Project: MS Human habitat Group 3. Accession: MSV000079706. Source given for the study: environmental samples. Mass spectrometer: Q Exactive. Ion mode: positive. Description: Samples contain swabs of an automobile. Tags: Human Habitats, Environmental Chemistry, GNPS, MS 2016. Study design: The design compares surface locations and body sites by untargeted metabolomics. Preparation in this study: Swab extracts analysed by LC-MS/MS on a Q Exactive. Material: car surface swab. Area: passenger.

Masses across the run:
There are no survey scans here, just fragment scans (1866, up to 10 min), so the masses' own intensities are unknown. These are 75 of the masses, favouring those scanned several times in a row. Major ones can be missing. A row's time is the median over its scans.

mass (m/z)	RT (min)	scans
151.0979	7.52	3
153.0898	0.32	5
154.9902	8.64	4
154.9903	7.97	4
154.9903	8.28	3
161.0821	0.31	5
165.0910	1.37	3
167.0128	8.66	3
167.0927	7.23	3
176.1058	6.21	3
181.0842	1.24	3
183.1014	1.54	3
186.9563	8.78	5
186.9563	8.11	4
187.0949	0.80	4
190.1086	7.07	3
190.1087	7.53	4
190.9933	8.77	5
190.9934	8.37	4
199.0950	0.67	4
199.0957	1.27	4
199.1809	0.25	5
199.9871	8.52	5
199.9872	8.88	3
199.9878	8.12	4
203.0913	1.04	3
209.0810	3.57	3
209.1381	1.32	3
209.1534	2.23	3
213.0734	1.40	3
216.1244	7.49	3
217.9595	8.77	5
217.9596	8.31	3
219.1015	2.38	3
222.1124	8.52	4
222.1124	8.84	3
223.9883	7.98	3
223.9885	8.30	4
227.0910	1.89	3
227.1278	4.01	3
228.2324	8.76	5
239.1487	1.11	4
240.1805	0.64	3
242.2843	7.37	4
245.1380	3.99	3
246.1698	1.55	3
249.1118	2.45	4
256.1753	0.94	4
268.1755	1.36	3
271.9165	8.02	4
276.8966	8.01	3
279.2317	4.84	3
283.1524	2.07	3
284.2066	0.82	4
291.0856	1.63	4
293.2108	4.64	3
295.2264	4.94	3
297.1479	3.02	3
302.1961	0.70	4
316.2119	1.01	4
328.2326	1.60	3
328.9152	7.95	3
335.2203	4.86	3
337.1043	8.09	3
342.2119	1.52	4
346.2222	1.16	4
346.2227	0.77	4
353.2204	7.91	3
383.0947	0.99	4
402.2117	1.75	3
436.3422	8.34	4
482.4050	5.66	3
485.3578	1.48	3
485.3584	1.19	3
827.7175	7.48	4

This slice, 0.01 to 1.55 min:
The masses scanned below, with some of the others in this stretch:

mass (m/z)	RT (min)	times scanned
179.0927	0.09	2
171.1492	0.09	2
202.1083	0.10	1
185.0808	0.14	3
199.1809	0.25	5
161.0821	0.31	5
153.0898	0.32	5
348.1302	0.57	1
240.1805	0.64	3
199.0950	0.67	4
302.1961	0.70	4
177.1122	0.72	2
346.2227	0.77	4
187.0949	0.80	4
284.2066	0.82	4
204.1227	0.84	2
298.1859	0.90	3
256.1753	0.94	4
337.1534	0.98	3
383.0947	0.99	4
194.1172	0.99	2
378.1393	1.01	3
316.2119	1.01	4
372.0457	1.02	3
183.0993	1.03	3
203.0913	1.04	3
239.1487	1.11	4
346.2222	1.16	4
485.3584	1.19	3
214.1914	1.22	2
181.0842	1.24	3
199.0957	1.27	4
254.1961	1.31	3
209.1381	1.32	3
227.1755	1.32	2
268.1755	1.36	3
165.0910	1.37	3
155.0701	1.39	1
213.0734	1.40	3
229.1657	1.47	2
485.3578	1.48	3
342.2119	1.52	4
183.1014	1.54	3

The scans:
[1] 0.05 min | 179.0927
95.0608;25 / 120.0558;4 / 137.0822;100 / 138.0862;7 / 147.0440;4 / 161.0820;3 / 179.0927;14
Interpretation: Ion formula C8H11N4O+; adduct and structure open. (p = 1.00).
Peaks: 179.0927: precursor; 137.0822: C6H9N4+ (C2H2O lost); 95.0608: C5H7N2+ (C3H4N2O lost)

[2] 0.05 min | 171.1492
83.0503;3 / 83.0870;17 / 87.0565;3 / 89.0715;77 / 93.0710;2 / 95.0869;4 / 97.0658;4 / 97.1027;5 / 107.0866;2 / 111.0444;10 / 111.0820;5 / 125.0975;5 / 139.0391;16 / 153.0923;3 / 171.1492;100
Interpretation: Ion C9H19N2O+, likely [M+H]+ of C9H18N2O; structure open. (p = 0.90).
Ranked candidates for C9H18N2O [M+H]+: 3-Cyclohexyl-1,1-dimethylurea, CN(C)C(=O)NC1CCCCC1 (25%); 1-Cyclohexyl-3-ethylurea, CCNC(=O)NC1CCCCC1 (5%); not listed (70%)
Peaks: 171.1492: precursor; 97.0658: C6H9O+ (C3H10N2 lost); 89.0715: C3H9N2O+ (C6H10 lost)

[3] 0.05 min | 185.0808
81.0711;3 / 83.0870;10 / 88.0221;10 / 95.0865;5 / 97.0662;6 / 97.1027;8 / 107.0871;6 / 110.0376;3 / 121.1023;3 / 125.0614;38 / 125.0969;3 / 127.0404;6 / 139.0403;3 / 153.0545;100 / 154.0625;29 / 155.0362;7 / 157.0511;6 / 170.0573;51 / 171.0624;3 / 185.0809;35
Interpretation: Ion C9H13O4+, likely [M+H]+ of C9H12O4; structure open. (p = 0.99). Likely class: Phenols.
Peaks: 185.0809: precursor; 170.0573: C8H10O4+•; 154.0625: C8H10O3+•; 153.0545: C8H9O3+ (CH4O lost); 95.0865: C7H11+ (C2H2O4 lost)

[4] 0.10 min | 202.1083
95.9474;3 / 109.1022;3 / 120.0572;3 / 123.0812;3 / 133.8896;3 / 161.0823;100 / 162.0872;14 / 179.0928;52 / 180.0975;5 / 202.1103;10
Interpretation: Ion formula C10H12N5+; adduct and structure open. (p = 0.99).
Peaks: 202.1103: precursor; 161.0823: C8H9N4+ (C2H3N lost)

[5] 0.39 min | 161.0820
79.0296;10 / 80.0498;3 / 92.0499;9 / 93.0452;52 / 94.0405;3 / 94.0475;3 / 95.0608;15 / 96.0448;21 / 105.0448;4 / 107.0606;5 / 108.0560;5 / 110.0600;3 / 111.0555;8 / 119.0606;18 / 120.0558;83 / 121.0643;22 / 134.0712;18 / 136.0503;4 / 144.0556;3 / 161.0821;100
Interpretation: Ion formula C8H9N4+; adduct and structure open. (p = 0.97).
Peaks: 161.0821: precursor; 134.0712: C7H8N3+ (HCN lost); 121.0643: C6H7N3+•; 120.0558: C6H6N3+ (C2H3N lost); 119.0606: C7H7N2+ (CH2N2 lost); 108.0560: C5H6N3+ (C3H3N lost); 107.0606: C6H7N2+ (C2H2N2 lost); 105.0448: C6H5N2+ (C2H4N2 lost); 95.0608: C5H7N2+ (C3H2N2 lost); 94.0405: C4H4N3+ (C4H5N lost); 93.0452: C5H5N2+ (C3H4N2 lost); 92.0499: C6H6N+ (C2H3N3 lost); 79.0296: C4H3N2+ (C4H6N2 lost)

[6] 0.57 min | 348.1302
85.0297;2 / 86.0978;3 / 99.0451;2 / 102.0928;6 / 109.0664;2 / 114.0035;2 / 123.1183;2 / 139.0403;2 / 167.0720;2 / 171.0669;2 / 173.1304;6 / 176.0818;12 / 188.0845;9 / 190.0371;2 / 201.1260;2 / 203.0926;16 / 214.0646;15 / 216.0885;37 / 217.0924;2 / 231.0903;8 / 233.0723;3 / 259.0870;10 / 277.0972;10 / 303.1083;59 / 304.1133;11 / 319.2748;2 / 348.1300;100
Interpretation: Kinetin Riboside, OCC1OC(n2cnc3c(NCc4ccco4)ncnc32)C(O)C1O or a close isomer (C15H17N5O5, [M+H]+). (p = 0.91).
Ranked candidates for C15H17N5O5 [M+H]+: Kinetin Riboside, OCC1OC(n2cnc3c(NCc4ccco4)ncnc32)C(O)C1O (48%); CC#Cc1nc(N)c2c(C(N)=O)cn(C3OC(CO)C(O)C3O)c2n1 (6%); not listed (46%)
Peaks: 348.1300: precursor; 303.1083: C14H15N4O4+ (CH3NO lost); 277.0972: C15H11N5O+•; 259.0870: C15H9N5+•; 231.0903: C13H13NO3+•; 216.0885: C10H10N5O+; 188.0845: C12H12O2+•; 176.0818: C9H10N3O+

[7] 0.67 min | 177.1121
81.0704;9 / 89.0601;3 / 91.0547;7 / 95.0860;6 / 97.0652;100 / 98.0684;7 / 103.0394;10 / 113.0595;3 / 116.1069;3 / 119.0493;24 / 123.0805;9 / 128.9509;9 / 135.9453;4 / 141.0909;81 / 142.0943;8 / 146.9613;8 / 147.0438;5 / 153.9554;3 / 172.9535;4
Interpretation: Ion C8H17O4+, likely [M+H]+ of C8H16O4; structure open. (p = 0.97).
Ranked candidates for C8H16O4 [M+H]+: CC(O)C1(O)CCC(O)OC1C (in silico) (18%); 2,3-Dihydropyrenophorolic acid, CC(O)CCC(O)CCC(=O)O (4%); not listed (78%)
Peaks: 141.0909: C8H13O2+ (2 H2O lost); 123.0805: C8H11O+ (3 H2O lost); 103.0394: C4H7O3+ (C4H10O lost); 97.0652: C6H9O+; 95.0860: C7H11+; 91.0547: C7H7+; 81.0704: C6H9+

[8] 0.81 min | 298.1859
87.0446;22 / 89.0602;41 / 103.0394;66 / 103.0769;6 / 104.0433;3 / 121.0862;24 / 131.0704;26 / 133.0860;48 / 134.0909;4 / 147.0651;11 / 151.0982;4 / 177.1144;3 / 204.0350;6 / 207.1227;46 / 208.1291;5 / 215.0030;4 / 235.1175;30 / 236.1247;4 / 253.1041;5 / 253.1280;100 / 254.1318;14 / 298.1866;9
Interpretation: Ion C12H28NO7+, likely [M+NH4]+ of C12H24O7; structure open. (p = 0.97).
Ranked candidates for C12H24O7 [M+NH4]+: CCOC(=O)COCCOCCOCCOCCO (48%); not listed (52%)
Peaks: 298.1866: precursor; 253.1280: C10H21O7+ (C2H7N lost); 235.1175: C10H19O6+; 207.1227: C9H19O5+ (C3H9NO2 lost); 147.0651: C6H11O4+; 131.0704: C6H11O3+; 121.0862: C5H13O3+; 103.0394: C4H7O3+; 89.0602: C4H9O2+; 87.0446: C4H7O2+

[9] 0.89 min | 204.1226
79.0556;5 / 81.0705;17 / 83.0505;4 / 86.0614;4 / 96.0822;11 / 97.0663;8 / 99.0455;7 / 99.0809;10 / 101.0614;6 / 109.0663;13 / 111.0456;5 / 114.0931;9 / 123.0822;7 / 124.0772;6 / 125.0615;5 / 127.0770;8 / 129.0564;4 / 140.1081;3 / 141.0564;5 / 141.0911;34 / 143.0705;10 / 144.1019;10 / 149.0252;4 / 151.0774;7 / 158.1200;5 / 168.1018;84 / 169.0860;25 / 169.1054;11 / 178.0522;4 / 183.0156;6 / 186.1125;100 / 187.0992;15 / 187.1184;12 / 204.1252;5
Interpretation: Ion formula C9H18NO4+; adduct and structure open. (p = 0.99).
Peaks: 204.1252: precursor; 186.1125: C9H16NO3+ (H2O lost); 169.0860: C9H13O3+ (H2O + NH3 lost); 168.1018: C9H14NO2+ (2 H2O lost); 144.1019: C7H14NO2+ (C2H4O2 lost); 143.0705: C7H11O3+ (C2H7NO lost); 141.0911: C8H13O2+ (CH5NO2 lost); 99.0809: C6H11O+; 81.0705: C6H9+

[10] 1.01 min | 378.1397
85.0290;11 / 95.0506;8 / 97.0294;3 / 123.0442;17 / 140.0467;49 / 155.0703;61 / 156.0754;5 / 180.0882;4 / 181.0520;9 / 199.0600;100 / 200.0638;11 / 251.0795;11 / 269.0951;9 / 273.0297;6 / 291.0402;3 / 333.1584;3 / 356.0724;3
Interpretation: Glucosyringic acid, COc1cc(C(=O)O)cc(OC)c1OC1OC(CO)C(O)C(O)C1O or a close isomer (C15H20O10, [M+NH4]+). (p = 0.93).
Ranked candidates for C15H20O10 [M+NH4]+: Glucosyringic acid, COc1cc(C(=O)O)cc(OC)c1OC1OC(CO)C(O)C(O)C1O (40%); Benzoic acid + 1O, 2MeO, O-Hex, COc1cc(C(=O)OC2OC(CO)C(O)C(O)C2O)cc(OC)c1O (12%); not listed (48%)
Peaks: 251.0795: C12H13NO5+•; 199.0600: C9H11O5+; 155.0703: C8H11O3+; 140.0467: C7H8O3+•; 123.0442: C7H7O2+; 85.0290: C4H5O2+

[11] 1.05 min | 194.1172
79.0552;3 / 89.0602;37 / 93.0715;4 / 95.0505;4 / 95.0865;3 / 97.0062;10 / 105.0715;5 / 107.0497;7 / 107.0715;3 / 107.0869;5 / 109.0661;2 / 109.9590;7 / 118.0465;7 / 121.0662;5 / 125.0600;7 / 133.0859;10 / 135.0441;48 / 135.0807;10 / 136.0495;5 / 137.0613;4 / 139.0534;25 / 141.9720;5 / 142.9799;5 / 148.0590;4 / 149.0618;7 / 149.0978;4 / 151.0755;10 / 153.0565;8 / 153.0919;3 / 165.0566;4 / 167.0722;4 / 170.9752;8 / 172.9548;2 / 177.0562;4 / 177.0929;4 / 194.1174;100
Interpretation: Ion formula C11H16NO2+; adduct and structure open. (p = 0.98).
Peaks: 194.1174: precursor; 153.0919: C9H13O2+ (C2H3N lost); 151.0755: C9H11O2+ (C2H5N lost); 135.0807: C9H11O+ (C2H5NO lost); 135.0441: C8H7O2+ (C3H9N lost); 125.0600: C7H9O2+ (C4H7N lost); 107.0497: C7H7O+ (C4H9NO lost); 95.0865: C7H11+ (C4H5NO2 lost); 79.0552: C6H7+

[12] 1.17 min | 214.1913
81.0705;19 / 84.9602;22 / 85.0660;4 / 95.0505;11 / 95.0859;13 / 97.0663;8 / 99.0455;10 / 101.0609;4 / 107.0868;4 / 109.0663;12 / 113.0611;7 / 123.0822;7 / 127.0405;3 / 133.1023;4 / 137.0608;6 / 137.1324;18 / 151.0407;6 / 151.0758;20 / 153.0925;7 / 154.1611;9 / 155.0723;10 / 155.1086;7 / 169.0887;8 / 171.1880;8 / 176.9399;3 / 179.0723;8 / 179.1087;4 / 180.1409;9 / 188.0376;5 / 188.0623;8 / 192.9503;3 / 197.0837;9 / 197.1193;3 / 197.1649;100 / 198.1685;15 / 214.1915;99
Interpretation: Ion C11H24N3O+, likely [M+H]+ of C11H23N3O; structure open. (p = 0.92).
Ranked candidates for C11H23N3O [M+H]+: (5-amino-1,3,3-trimethylcyclohexyl)methylurea, CC1(C)CC(N)CC(C)(CNC(N)=O)C1 (23%); [3-(aminomethyl)-3,5,5-trimethylcyclohexyl]urea, CC1(C)CC(NC(N)=O)CC(C)(CN)C1 (4%); not listed (73%)
Peaks: 214.1915: precursor; 197.1649: C11H21N2O+ (NH3 lost); 137.1324: C10H17+ (CH7N3O lost); 95.0859: C7H11+; 81.0705: C6H9+

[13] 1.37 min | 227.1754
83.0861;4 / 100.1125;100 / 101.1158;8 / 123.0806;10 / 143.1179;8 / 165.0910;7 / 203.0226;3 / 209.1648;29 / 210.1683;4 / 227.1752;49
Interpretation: Ion formula C12H23N2O2+; adduct and structure open. (p = 0.98).
Peaks: 227.1752: precursor; 209.1648: C12H21N2O+ (H2O lost); 143.1179: C7H15N2O+ (C5H8O lost); 123.0806: C8H11O+; 100.1125: C6H14N+; 83.0861: C6H11+

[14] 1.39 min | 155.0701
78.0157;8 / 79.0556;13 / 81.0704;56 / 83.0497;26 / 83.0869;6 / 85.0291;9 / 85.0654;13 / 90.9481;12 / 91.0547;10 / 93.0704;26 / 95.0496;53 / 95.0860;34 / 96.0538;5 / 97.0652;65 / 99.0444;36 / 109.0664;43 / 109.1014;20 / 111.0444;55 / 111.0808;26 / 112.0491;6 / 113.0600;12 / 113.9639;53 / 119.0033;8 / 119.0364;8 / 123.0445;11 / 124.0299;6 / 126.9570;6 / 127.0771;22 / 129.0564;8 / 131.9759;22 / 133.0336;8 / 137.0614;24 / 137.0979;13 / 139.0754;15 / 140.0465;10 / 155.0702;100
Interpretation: Ion formula C8H11O3+; adduct and structure open. May be an in-source fragment. (p = 1.00).
Peaks: 155.0702: precursor; 140.0465: C7H8O3+•; 123.0445: C7H7O2+ (CH4O lost); 113.0600: C6H9O2+ (C2H2O lost); 111.0808: C7H11O+ (CO2 lost); 111.0444: C6H7O2+ (C2H4O lost); 99.0444: C5H7O2+ (C3H4O lost); 97.0652: C6H9O+ (C2H2O2 lost); 95.0496: C6H7O+ (C2H4O2 lost); 93.0704: C7H9+ (CH2O3 lost); 91.0547: C7H7+ (CH2O2 + H2O lost); 85.0654: C5H9O+ (C3H2O2 lost); 85.0291: C4H5O2+ (C4H6O lost); 83.0497: C5H7O+ (C3H4O2 lost); 81.0704: C6H9+ (C2H2O3 lost)

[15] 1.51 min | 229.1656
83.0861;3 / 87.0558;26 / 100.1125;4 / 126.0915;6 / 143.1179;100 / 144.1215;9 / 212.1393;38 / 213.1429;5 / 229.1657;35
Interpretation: Ion C10H21N4O2+, likely [M+H]+ of C10H20N4O2; structure open. (p = 0.80).
Ranked candidates for C10H20N4O2 [M+H]+: NCCCCCCNC(=O)N1CCNC1=O (in silico) (16%); O=C1NCCCCCCNC(=O)NCCN1 (in silico) (4%); not listed (80%)
Peaks: 229.1657: precursor; 212.1393: C10H18N3O2+ (NH3 lost); 143.1179: C7H15N2O+ (C3H6N2O lost); 126.0915: C7H12NO+; 100.1125: C6H14N+; 87.0558: C3H7N2O+

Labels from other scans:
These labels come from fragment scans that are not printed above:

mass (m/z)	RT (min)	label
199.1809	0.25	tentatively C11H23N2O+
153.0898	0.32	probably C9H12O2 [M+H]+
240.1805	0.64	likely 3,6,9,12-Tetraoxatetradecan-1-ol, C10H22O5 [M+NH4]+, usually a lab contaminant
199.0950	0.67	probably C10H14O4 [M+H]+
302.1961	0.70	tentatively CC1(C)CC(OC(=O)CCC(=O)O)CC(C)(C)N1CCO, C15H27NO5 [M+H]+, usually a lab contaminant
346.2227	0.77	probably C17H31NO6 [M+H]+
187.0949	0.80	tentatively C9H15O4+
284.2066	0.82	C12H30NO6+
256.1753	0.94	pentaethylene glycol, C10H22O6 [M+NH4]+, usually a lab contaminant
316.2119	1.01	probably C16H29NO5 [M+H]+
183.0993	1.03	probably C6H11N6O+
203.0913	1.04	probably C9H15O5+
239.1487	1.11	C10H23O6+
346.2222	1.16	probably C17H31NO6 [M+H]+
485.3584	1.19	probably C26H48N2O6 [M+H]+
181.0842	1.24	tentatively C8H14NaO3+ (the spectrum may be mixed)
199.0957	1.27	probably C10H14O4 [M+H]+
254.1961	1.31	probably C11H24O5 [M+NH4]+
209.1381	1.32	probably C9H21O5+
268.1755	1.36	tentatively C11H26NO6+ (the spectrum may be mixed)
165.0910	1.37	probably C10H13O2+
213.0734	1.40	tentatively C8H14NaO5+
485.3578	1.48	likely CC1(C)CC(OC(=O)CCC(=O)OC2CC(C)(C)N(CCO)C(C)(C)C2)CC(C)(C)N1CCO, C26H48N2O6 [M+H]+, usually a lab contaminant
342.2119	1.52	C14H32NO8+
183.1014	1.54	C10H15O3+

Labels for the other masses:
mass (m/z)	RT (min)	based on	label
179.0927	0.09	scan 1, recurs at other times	C8H11N4O+ (perhaps background, or a peak's tail)
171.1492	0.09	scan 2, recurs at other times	probably C9H18N2O [M+H]+ (perhaps background, or a peak's tail)
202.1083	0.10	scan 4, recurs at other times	C10H12N5+ (perhaps background, or a peak's tail)
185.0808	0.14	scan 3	probably C9H12O4 [M+H]+
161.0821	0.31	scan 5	C8H9N4+
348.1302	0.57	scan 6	Kinetin Riboside or an isomer, C15H17N5O5 [M+H]+
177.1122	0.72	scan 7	probably C8H16O4 [M+H]+
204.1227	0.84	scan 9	C9H18NO4+
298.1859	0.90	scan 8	probably C12H24O7 [M+NH4]+
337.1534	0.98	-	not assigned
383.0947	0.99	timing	probably [M+Na]+ of the molecule that gives 378.1393 (Glucosyringic acid or an isomer)
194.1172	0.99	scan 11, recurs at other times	C11H16NO2+ (perhaps background, or a peak's tail)
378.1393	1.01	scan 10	Glucosyringic acid or an isomer, C15H20O10 [M+NH4]+
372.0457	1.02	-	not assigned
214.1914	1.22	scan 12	probably C11H23N3O [M+H]+
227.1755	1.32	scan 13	C12H23N2O2+
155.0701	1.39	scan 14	C8H11O3+
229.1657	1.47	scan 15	probably C10H20N4O2 [M+H]+

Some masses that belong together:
- At 1.01 min, 2 masses probably come from one molecule, Glucosyringic acid or an isomer (C15H20O10): 378.1393 [M+NH4]+ and 383.0947 [M+Na]+.